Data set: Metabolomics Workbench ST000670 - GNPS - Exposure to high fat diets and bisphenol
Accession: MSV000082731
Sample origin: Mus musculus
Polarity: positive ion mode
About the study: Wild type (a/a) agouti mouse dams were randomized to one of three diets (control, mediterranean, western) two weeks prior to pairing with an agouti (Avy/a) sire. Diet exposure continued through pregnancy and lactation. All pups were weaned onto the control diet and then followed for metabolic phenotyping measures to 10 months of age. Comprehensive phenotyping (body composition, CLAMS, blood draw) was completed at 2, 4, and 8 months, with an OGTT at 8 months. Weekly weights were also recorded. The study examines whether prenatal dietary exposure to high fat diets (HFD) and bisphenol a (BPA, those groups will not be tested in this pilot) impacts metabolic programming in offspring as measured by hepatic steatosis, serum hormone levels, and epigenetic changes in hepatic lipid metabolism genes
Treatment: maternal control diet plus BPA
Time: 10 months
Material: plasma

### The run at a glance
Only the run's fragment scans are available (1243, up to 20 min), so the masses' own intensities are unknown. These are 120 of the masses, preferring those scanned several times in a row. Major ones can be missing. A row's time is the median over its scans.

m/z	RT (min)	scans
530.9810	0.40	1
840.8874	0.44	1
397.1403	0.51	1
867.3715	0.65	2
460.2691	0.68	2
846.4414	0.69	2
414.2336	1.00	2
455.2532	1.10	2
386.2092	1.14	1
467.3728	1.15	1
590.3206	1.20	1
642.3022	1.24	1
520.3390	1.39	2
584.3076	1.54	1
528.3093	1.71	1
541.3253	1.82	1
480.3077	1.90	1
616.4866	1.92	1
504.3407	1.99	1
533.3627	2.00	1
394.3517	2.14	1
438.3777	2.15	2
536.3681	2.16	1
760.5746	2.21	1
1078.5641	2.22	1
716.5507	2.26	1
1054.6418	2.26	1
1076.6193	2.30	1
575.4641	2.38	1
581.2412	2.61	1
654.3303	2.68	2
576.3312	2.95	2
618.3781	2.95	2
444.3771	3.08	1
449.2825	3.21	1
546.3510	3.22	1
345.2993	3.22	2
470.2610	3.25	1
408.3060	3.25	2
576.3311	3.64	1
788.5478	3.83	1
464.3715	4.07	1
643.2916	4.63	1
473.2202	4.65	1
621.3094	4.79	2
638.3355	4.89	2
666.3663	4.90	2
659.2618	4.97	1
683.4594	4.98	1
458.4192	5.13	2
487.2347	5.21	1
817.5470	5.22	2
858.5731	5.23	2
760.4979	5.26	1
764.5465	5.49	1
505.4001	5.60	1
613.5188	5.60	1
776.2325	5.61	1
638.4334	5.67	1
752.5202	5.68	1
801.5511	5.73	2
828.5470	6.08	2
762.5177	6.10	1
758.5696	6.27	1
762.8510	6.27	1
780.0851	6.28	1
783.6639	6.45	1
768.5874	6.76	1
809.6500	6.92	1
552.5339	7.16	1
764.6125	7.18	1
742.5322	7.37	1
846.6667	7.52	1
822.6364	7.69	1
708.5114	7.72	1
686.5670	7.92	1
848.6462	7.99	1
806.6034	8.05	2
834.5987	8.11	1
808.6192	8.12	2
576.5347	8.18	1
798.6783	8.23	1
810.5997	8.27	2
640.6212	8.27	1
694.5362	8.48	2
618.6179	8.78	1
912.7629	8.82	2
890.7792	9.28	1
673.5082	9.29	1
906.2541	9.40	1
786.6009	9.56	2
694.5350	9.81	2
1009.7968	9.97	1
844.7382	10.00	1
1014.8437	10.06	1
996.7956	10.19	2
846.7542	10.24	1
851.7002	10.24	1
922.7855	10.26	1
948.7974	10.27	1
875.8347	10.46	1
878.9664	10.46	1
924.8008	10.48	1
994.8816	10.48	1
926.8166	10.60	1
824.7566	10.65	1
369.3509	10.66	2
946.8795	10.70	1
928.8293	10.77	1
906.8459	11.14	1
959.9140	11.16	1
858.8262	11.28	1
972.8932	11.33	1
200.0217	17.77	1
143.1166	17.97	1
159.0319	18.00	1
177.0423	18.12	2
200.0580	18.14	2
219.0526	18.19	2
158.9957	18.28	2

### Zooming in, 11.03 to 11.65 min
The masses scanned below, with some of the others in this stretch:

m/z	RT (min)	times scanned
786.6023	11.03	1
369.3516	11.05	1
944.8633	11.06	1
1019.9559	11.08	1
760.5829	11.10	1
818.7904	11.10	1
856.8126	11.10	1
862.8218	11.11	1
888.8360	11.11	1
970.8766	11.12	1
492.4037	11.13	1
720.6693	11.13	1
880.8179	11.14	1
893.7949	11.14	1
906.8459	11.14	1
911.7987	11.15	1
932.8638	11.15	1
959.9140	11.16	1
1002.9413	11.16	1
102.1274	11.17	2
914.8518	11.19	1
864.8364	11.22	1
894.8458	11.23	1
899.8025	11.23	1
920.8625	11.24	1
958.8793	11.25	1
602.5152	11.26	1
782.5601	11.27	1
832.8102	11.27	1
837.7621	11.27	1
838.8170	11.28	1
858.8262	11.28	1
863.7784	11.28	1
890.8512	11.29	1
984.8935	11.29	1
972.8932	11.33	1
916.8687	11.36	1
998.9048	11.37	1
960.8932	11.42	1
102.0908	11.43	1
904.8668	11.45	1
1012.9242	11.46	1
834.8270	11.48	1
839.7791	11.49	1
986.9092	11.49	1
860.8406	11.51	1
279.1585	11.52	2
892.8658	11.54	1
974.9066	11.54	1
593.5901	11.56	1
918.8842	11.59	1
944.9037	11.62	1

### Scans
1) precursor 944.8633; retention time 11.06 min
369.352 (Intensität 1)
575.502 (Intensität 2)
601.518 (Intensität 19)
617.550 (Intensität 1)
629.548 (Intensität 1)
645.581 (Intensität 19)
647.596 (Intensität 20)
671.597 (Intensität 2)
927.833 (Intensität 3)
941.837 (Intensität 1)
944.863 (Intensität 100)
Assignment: Fragment formulas: 927.833 C60H111O6+, 647.596 C42H79O4+, 645.581 C42H77O4+, 601.518 C39H69O4+. Lipid: TG 57:3 (C60H110O6, [M+NH4]+).

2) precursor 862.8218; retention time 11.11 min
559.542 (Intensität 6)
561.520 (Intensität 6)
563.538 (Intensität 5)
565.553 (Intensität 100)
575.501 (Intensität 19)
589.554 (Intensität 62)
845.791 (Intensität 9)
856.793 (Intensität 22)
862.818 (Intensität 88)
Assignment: Peaks explained: 565.553 C37H73O3+, 561.520 C37H69O3+. C55H104O5, [M+NH4]+: TG O-52:2 or an isomer (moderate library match).

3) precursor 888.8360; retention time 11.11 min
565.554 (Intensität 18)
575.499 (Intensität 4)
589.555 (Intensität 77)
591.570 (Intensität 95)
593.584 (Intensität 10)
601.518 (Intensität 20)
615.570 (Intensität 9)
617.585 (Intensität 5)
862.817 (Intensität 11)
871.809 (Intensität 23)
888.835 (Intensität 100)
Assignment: The ion is C57H110NO5+. (p = 0.99)

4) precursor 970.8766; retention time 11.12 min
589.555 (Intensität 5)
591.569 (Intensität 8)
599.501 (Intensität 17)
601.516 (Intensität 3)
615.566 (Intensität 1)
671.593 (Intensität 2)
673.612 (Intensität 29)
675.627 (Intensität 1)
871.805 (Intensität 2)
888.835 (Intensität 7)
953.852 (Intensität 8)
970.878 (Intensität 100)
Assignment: Assigned ions: 953.852 C62H113O6+, 673.612 C44H81O4+, 599.501 C39H67O4+. The ion is C62H116NO6+. (p = 0.99) Class: Glycerolipids.

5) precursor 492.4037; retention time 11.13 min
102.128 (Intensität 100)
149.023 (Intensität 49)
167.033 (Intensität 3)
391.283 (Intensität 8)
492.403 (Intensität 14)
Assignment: Best ion formula, uncertain: C30H54NO4+. This spectrum alone may not be enough to confirm it. (p = 0.76)

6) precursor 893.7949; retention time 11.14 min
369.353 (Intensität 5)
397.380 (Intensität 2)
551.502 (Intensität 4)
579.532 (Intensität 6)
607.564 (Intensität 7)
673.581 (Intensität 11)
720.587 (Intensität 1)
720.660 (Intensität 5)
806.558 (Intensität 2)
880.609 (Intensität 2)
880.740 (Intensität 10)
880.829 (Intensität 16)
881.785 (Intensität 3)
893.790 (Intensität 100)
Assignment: The ion is C57H106NaO5+. This ion alone may not settle the call.

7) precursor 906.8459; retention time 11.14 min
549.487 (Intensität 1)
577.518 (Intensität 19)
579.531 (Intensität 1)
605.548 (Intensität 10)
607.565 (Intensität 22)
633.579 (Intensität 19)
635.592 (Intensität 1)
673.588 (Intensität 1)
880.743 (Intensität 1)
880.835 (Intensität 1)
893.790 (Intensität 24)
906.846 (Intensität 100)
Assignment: Fragment formulas: 633.579 C41H77O4+, 607.565 C39H75O4+, 605.548 C39H73O4+, 577.518 C37H69O4+. Lipid: TG 54:1 (C57H108O6, [M+NH4]+).

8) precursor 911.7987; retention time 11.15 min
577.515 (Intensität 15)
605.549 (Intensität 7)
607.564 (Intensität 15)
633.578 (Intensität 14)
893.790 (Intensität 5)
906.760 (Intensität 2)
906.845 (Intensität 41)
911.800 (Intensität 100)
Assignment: Appears at about the same time as scan 7, and the two masses fit one molecule, C57H108O6, as [M+NH4]+ there and [M+Na]+ here. The ion is then C57H108NaO6+.

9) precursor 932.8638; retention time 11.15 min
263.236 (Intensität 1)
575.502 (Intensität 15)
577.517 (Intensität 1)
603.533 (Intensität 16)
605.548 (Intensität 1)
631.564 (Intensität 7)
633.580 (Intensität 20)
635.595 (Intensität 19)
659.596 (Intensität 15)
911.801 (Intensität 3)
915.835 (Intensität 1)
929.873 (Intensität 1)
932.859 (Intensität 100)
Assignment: Assigned ions: 659.596 C43H79O4+, 635.595 C41H79O4+, 633.580 C41H77O4+, 603.533 C39H71O4+. Lipid: TG 56:2 (C59H110O6, [M+NH4]+).

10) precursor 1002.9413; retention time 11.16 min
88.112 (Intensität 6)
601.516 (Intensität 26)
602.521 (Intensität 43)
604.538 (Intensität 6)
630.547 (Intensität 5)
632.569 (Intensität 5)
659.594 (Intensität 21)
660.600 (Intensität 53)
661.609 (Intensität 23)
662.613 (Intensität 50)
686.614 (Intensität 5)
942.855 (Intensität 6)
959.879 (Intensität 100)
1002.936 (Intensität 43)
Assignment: Peaks explained: 661.609 C43H81O4+, 659.594 C43H79O4+. Best ion formula, uncertain: C64H124NO6+. (p = 0.83) Class: Glycerolipids.

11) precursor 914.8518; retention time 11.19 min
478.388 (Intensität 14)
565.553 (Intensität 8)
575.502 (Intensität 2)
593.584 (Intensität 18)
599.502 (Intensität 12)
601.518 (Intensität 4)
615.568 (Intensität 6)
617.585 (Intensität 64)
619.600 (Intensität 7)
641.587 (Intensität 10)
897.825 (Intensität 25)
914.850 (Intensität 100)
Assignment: Peaks explained: 897.825 C59H109O5+, 641.587 C43H77O3+, 617.585 C41H77O3+, 593.584 C39H77O3+, 565.553 C37H73O3+, 478.388 C29H52NO4+. The ion is C59H112NO5+. (p = 0.93) Class: Glycerolipids.

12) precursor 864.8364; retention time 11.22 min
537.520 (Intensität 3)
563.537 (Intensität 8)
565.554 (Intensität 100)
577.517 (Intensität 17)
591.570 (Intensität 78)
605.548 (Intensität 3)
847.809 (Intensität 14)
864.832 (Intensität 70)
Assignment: Fragments: 591.570 C39H75O3+, 565.554 C37H73O3+. Best ion formula, uncertain: C55H110NO5+.

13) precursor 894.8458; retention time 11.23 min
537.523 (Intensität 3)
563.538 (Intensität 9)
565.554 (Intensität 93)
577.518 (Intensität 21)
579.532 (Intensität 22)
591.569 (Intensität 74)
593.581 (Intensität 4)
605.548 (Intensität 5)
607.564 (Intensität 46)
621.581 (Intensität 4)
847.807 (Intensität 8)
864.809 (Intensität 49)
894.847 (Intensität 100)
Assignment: Fragments: 591.569 C39H75O3+, 565.554 C37H73O3+. Lipid: TG 53:0 (C56H108O6, [M+NH4]+).

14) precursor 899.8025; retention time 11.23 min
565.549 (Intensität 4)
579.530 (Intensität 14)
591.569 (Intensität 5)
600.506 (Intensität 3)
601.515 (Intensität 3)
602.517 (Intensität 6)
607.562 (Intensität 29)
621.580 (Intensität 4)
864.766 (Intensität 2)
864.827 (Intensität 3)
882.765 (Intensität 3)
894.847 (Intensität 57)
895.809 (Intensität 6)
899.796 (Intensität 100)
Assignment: Comes out with scan 13, and together they fit one molecule, C56H108O6, as [M+NH4]+ there and [M+Na]+ here. The ion is then C56H108NaO6+.

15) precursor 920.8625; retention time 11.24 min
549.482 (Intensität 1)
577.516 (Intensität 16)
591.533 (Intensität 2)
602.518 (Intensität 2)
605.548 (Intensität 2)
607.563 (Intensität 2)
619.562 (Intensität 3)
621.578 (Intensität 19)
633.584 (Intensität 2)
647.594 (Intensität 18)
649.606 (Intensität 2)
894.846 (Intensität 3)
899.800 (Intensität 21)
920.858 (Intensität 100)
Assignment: Assigned product ions: 647.594 C42H79O4+, 621.578 C40H77O4+, 577.516 C37H69O4+. Lipid: TG 55:1 (C58H110O6, [M+NH4]+).

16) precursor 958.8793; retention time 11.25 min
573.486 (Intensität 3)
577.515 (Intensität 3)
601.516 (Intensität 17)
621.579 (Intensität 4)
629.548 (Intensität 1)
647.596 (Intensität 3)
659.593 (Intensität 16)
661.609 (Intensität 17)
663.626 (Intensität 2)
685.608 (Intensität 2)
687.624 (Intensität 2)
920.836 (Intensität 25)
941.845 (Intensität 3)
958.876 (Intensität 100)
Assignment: Fragments: 661.609 C43H81O4+, 659.593 C43H79O4+, 647.596 C42H79O4+, 621.579 C40H77O4+, 601.516 C39H69O4+, 577.515 C37H69O4+. The ion is C61H116NO6+. (p = 1.00) Class: Glycerolipids.

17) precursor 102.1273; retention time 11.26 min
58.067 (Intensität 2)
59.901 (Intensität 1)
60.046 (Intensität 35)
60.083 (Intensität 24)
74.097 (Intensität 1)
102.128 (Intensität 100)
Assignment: Best ion formula, uncertain: C6H16N+.

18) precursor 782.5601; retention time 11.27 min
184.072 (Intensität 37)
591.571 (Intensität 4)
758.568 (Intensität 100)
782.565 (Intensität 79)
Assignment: Tentatively the lipid PC 34:1 (C42H82NO8P, [M+Na]+). This ion alone may not settle the call. (p = 0.54)

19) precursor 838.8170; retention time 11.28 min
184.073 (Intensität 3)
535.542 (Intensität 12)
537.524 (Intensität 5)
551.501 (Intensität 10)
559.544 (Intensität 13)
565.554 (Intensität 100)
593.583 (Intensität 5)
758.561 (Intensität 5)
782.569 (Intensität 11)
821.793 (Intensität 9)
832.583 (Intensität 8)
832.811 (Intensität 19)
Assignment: Fragment formulas: 821.793 C53H105O5+, 593.583 C39H77O3+, 565.554 C37H73O3+, 537.524 C35H69O3+, 535.542 C36H71O2+. Best ion formula, uncertain: C53H108NO5+.

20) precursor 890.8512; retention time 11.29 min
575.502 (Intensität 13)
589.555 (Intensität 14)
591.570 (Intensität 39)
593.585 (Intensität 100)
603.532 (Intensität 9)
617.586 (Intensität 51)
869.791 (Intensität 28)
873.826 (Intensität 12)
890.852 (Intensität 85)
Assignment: Fragments: 873.826 C57H109O5+, 617.586 C41H77O3+, 593.585 C39H77O3+, 591.570 C39H75O3+, 589.555 C39H73O3+. Best ion formula, uncertain: C57H112NO5+.

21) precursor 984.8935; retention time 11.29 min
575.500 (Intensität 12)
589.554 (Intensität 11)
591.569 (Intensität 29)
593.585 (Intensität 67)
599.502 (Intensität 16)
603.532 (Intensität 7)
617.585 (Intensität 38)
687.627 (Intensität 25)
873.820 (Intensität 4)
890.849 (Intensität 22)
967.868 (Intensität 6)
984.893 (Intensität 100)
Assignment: Assigned product ions: 617.585 C41H77O3+, 593.585 C39H77O3+, 591.569 C39H75O3+. The ion is C63H118NO6+. (p = 1.00) Class: Glycerolipids.

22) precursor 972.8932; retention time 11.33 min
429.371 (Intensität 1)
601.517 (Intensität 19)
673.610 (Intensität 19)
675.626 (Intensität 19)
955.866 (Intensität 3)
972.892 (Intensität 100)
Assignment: Assigned ions: 675.626 C44H83O4+, 673.610 C44H81O4+, 601.517 C39H69O4+. Lipid: TG 59:3 (C62H114O6, [M+NH4]+).

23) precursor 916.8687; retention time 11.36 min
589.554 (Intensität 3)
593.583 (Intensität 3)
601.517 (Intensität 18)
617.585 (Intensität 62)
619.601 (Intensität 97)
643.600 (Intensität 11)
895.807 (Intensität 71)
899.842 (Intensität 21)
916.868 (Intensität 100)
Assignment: Assigned ions: 899.842 C59H111O5+, 619.601 C41H79O3+, 617.585 C41H77O3+. Best ion formula, uncertain: C59H114NO5+.

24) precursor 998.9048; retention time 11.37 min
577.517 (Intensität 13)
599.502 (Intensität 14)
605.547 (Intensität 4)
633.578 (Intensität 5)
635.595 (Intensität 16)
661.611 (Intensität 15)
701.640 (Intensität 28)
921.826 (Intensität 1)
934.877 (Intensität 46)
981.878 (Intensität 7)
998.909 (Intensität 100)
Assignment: Assigned product ions: 934.877 C59H116NO6+, 701.640 C46H85O4+, 635.595 C41H79O4+. Best ion formula, uncertain: C64H120NO6+. (p = 0.76)

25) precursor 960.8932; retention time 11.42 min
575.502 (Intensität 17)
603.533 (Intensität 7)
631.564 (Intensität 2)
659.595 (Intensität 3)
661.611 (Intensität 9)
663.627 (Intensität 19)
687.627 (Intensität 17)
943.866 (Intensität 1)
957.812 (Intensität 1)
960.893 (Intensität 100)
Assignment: [M+NH4]+ of TG 58:2, C61H114O6 (rule-based lipid annotation).

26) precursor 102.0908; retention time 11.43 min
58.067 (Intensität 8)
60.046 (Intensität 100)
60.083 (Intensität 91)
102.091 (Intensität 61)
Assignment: Best ion formula, uncertain: C5H12NO+.

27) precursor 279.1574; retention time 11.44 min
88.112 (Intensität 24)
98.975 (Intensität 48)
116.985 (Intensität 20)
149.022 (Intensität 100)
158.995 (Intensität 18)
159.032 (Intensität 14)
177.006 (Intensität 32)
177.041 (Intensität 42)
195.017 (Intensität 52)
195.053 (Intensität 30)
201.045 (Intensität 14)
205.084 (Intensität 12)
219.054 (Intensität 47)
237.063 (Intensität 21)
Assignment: The ion is C16H23O4+. May be an in-source fragment. Some main peaks are unassigned, so the spectrum may be mixed.

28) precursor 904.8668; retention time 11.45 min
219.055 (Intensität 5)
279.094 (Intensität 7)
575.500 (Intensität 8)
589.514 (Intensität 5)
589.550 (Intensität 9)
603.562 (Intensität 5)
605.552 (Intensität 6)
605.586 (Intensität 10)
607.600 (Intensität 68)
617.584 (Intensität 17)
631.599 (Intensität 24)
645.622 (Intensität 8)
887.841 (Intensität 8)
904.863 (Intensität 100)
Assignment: Peaks explained: 631.599 C42H79O3+, 617.584 C41H77O3+, 607.600 C40H79O3+. Likely formula C58H110O5 ([M+NH4]+, ion C58H114NO5+). (p = 0.71)

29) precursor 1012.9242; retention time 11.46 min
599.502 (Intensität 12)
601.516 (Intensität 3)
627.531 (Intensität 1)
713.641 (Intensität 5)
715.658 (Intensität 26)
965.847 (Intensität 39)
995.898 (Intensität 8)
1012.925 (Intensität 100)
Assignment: Assigned product ions: 995.898 C65H119O6+, 715.658 C47H87O4+, 599.502 C39H67O4+. triacylglycerol; TG 62:4; C65H118O6; [M+NH4]+.

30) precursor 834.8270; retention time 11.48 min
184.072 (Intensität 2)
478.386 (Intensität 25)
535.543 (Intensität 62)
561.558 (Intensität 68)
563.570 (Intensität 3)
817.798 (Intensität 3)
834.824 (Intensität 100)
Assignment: Assigned ions: 561.558 C38H73O2+, 535.543 C36H71O2+. Best ion formula, uncertain: C54H108NO4+. (p = 0.63)

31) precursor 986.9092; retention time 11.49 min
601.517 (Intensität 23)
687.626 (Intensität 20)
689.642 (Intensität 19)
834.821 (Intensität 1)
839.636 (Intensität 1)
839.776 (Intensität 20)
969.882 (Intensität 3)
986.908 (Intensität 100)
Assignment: Lipid: TG 60:3 (C63H116O6, [M+NH4]+). Sum composition; the individual chains are not resolved.

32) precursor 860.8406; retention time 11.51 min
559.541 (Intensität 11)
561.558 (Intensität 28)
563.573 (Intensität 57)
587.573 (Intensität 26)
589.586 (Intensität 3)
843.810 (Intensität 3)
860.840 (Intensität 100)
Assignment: Assigned product ions: 843.810 C56H107O4+, 587.573 C40H75O2+, 563.573 C38H75O2+, 561.558 C38H73O2+, 559.541 C38H71O2+. Best ion formula, uncertain: C56H110NO4+. (p = 0.57).
Possible structures for C56H106O4 [M+NH4]+ (probability): CCCCCC=CCC=CCCCCCCCC(=O)OCCCCCCCCCCCCCCCCCCCCCCCCCCCCCCCCCCCCCC(=O)O (48%); none of these (52%)

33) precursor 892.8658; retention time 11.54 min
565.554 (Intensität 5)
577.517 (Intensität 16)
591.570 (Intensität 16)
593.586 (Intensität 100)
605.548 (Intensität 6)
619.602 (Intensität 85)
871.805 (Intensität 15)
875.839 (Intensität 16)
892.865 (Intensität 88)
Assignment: Assigned ions: 875.839 C57H111O5+, 619.602 C41H79O3+, 593.586 C39H77O3+, 591.570 C39H75O3+, 565.554 C37H73O3+. Best ion formula, uncertain: C57H114NO5+.

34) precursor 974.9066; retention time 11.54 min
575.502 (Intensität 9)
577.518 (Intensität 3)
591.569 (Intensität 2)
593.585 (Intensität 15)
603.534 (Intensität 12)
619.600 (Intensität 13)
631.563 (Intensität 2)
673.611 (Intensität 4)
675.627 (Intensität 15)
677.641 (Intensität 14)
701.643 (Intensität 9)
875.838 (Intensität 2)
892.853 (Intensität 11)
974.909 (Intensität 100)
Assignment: Peaks explained: 677.641 C44H85O4+, 675.627 C44H83O4+, 593.585 C39H77O3+. Level 3: TG 59:2 | C62H116O6 | [M+NH4]+.

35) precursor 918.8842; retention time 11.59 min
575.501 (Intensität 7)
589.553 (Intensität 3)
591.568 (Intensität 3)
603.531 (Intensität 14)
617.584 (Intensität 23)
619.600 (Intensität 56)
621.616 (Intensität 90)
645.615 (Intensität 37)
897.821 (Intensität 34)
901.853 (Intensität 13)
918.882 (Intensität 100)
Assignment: Best ion formula, uncertain: C59H116NO5+.

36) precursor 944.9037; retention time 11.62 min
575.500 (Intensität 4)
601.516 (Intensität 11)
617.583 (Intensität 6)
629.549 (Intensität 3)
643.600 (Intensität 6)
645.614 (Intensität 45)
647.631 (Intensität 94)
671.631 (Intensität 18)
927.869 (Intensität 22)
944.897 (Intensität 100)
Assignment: Best ion formula, uncertain: C61H118NO5+.

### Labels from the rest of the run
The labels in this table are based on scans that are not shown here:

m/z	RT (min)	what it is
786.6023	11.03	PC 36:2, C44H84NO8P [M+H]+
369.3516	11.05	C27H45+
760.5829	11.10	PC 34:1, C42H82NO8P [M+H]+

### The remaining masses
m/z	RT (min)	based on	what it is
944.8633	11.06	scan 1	TG 57:3, C60H110O6 [M+NH4]+
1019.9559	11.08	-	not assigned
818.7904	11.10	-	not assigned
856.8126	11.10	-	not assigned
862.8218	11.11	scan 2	tentatively TG O-52:2 or an isomer, C55H104O5 [M+NH4]+
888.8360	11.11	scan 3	C57H110NO5+
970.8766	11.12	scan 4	C62H116NO6+
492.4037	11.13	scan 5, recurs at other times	tentatively C30H54NO4+ (perhaps background, or a peak's tail)
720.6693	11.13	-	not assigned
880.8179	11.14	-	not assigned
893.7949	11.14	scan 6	probably C57H106NaO5+
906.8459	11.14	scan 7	TG 54:1, C57H108O6 [M+NH4]+
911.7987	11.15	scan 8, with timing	probably [M+Na]+ of the molecule that gives 906.8459 (TG 54:1)
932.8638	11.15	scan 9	TG 56:2, C59H110O6 [M+NH4]+
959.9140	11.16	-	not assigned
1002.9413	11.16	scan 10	tentatively C64H124NO6+
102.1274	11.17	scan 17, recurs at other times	tentatively C6H16N+ (perhaps background, or a peak's tail)
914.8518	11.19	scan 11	C59H112NO5+
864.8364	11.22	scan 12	tentatively C55H110NO5+
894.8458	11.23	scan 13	TG 53:0, C56H108O6 [M+NH4]+
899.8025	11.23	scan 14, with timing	probably [M+Na]+ of the molecule that gives 894.8458 (TG 53:0)
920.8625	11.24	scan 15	TG 55:1, C58H110O6 [M+NH4]+
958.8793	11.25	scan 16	C61H116NO6+
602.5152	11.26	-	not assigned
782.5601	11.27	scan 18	tentatively PC 34:1, C42H82NO8P [M+Na]+
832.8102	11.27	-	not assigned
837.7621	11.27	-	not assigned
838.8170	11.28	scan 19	tentatively C53H108NO5+
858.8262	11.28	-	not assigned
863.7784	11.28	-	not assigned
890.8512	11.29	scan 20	tentatively C57H112NO5+
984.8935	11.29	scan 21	C63H118NO6+
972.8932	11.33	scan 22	TG 59:3, C62H114O6 [M+NH4]+
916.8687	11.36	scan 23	tentatively C59H114NO5+
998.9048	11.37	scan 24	tentatively C64H120NO6+
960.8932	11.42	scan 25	TG 58:2, C61H114O6 [M+NH4]+
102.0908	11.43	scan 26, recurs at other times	tentatively C5H12NO+ (perhaps background, or a peak's tail)
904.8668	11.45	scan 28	probably C58H110O5 [M+NH4]+
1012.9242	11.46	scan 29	TG 62:4, C65H118O6 [M+NH4]+
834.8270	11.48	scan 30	tentatively C54H108NO4+
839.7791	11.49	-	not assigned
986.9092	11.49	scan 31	TG 60:3, C63H116O6 [M+NH4]+
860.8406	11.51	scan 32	tentatively C56H110NO4+
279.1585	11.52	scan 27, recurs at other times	probably C16H23O4+ (the spectrum may be mixed) (perhaps background, or a peak's tail)
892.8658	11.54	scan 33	tentatively C57H114NO5+
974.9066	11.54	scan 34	TG 59:2, C62H116O6 [M+NH4]+
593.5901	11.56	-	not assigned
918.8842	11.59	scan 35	tentatively C59H116NO5+
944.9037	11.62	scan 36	tentatively C61H118NO5+

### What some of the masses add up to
- At 11.14 min, 2 masses probably come from one molecule, TG 54:1 (C57H108O6): 906.8459 [M+NH4]+ and 911.7987 [M+Na]+.
- At 11.23 min, 2 masses probably come from one molecule, TG 53:0 (C56H108O6): 894.8458 [M+NH4]+ and 899.8025 [M+Na]+.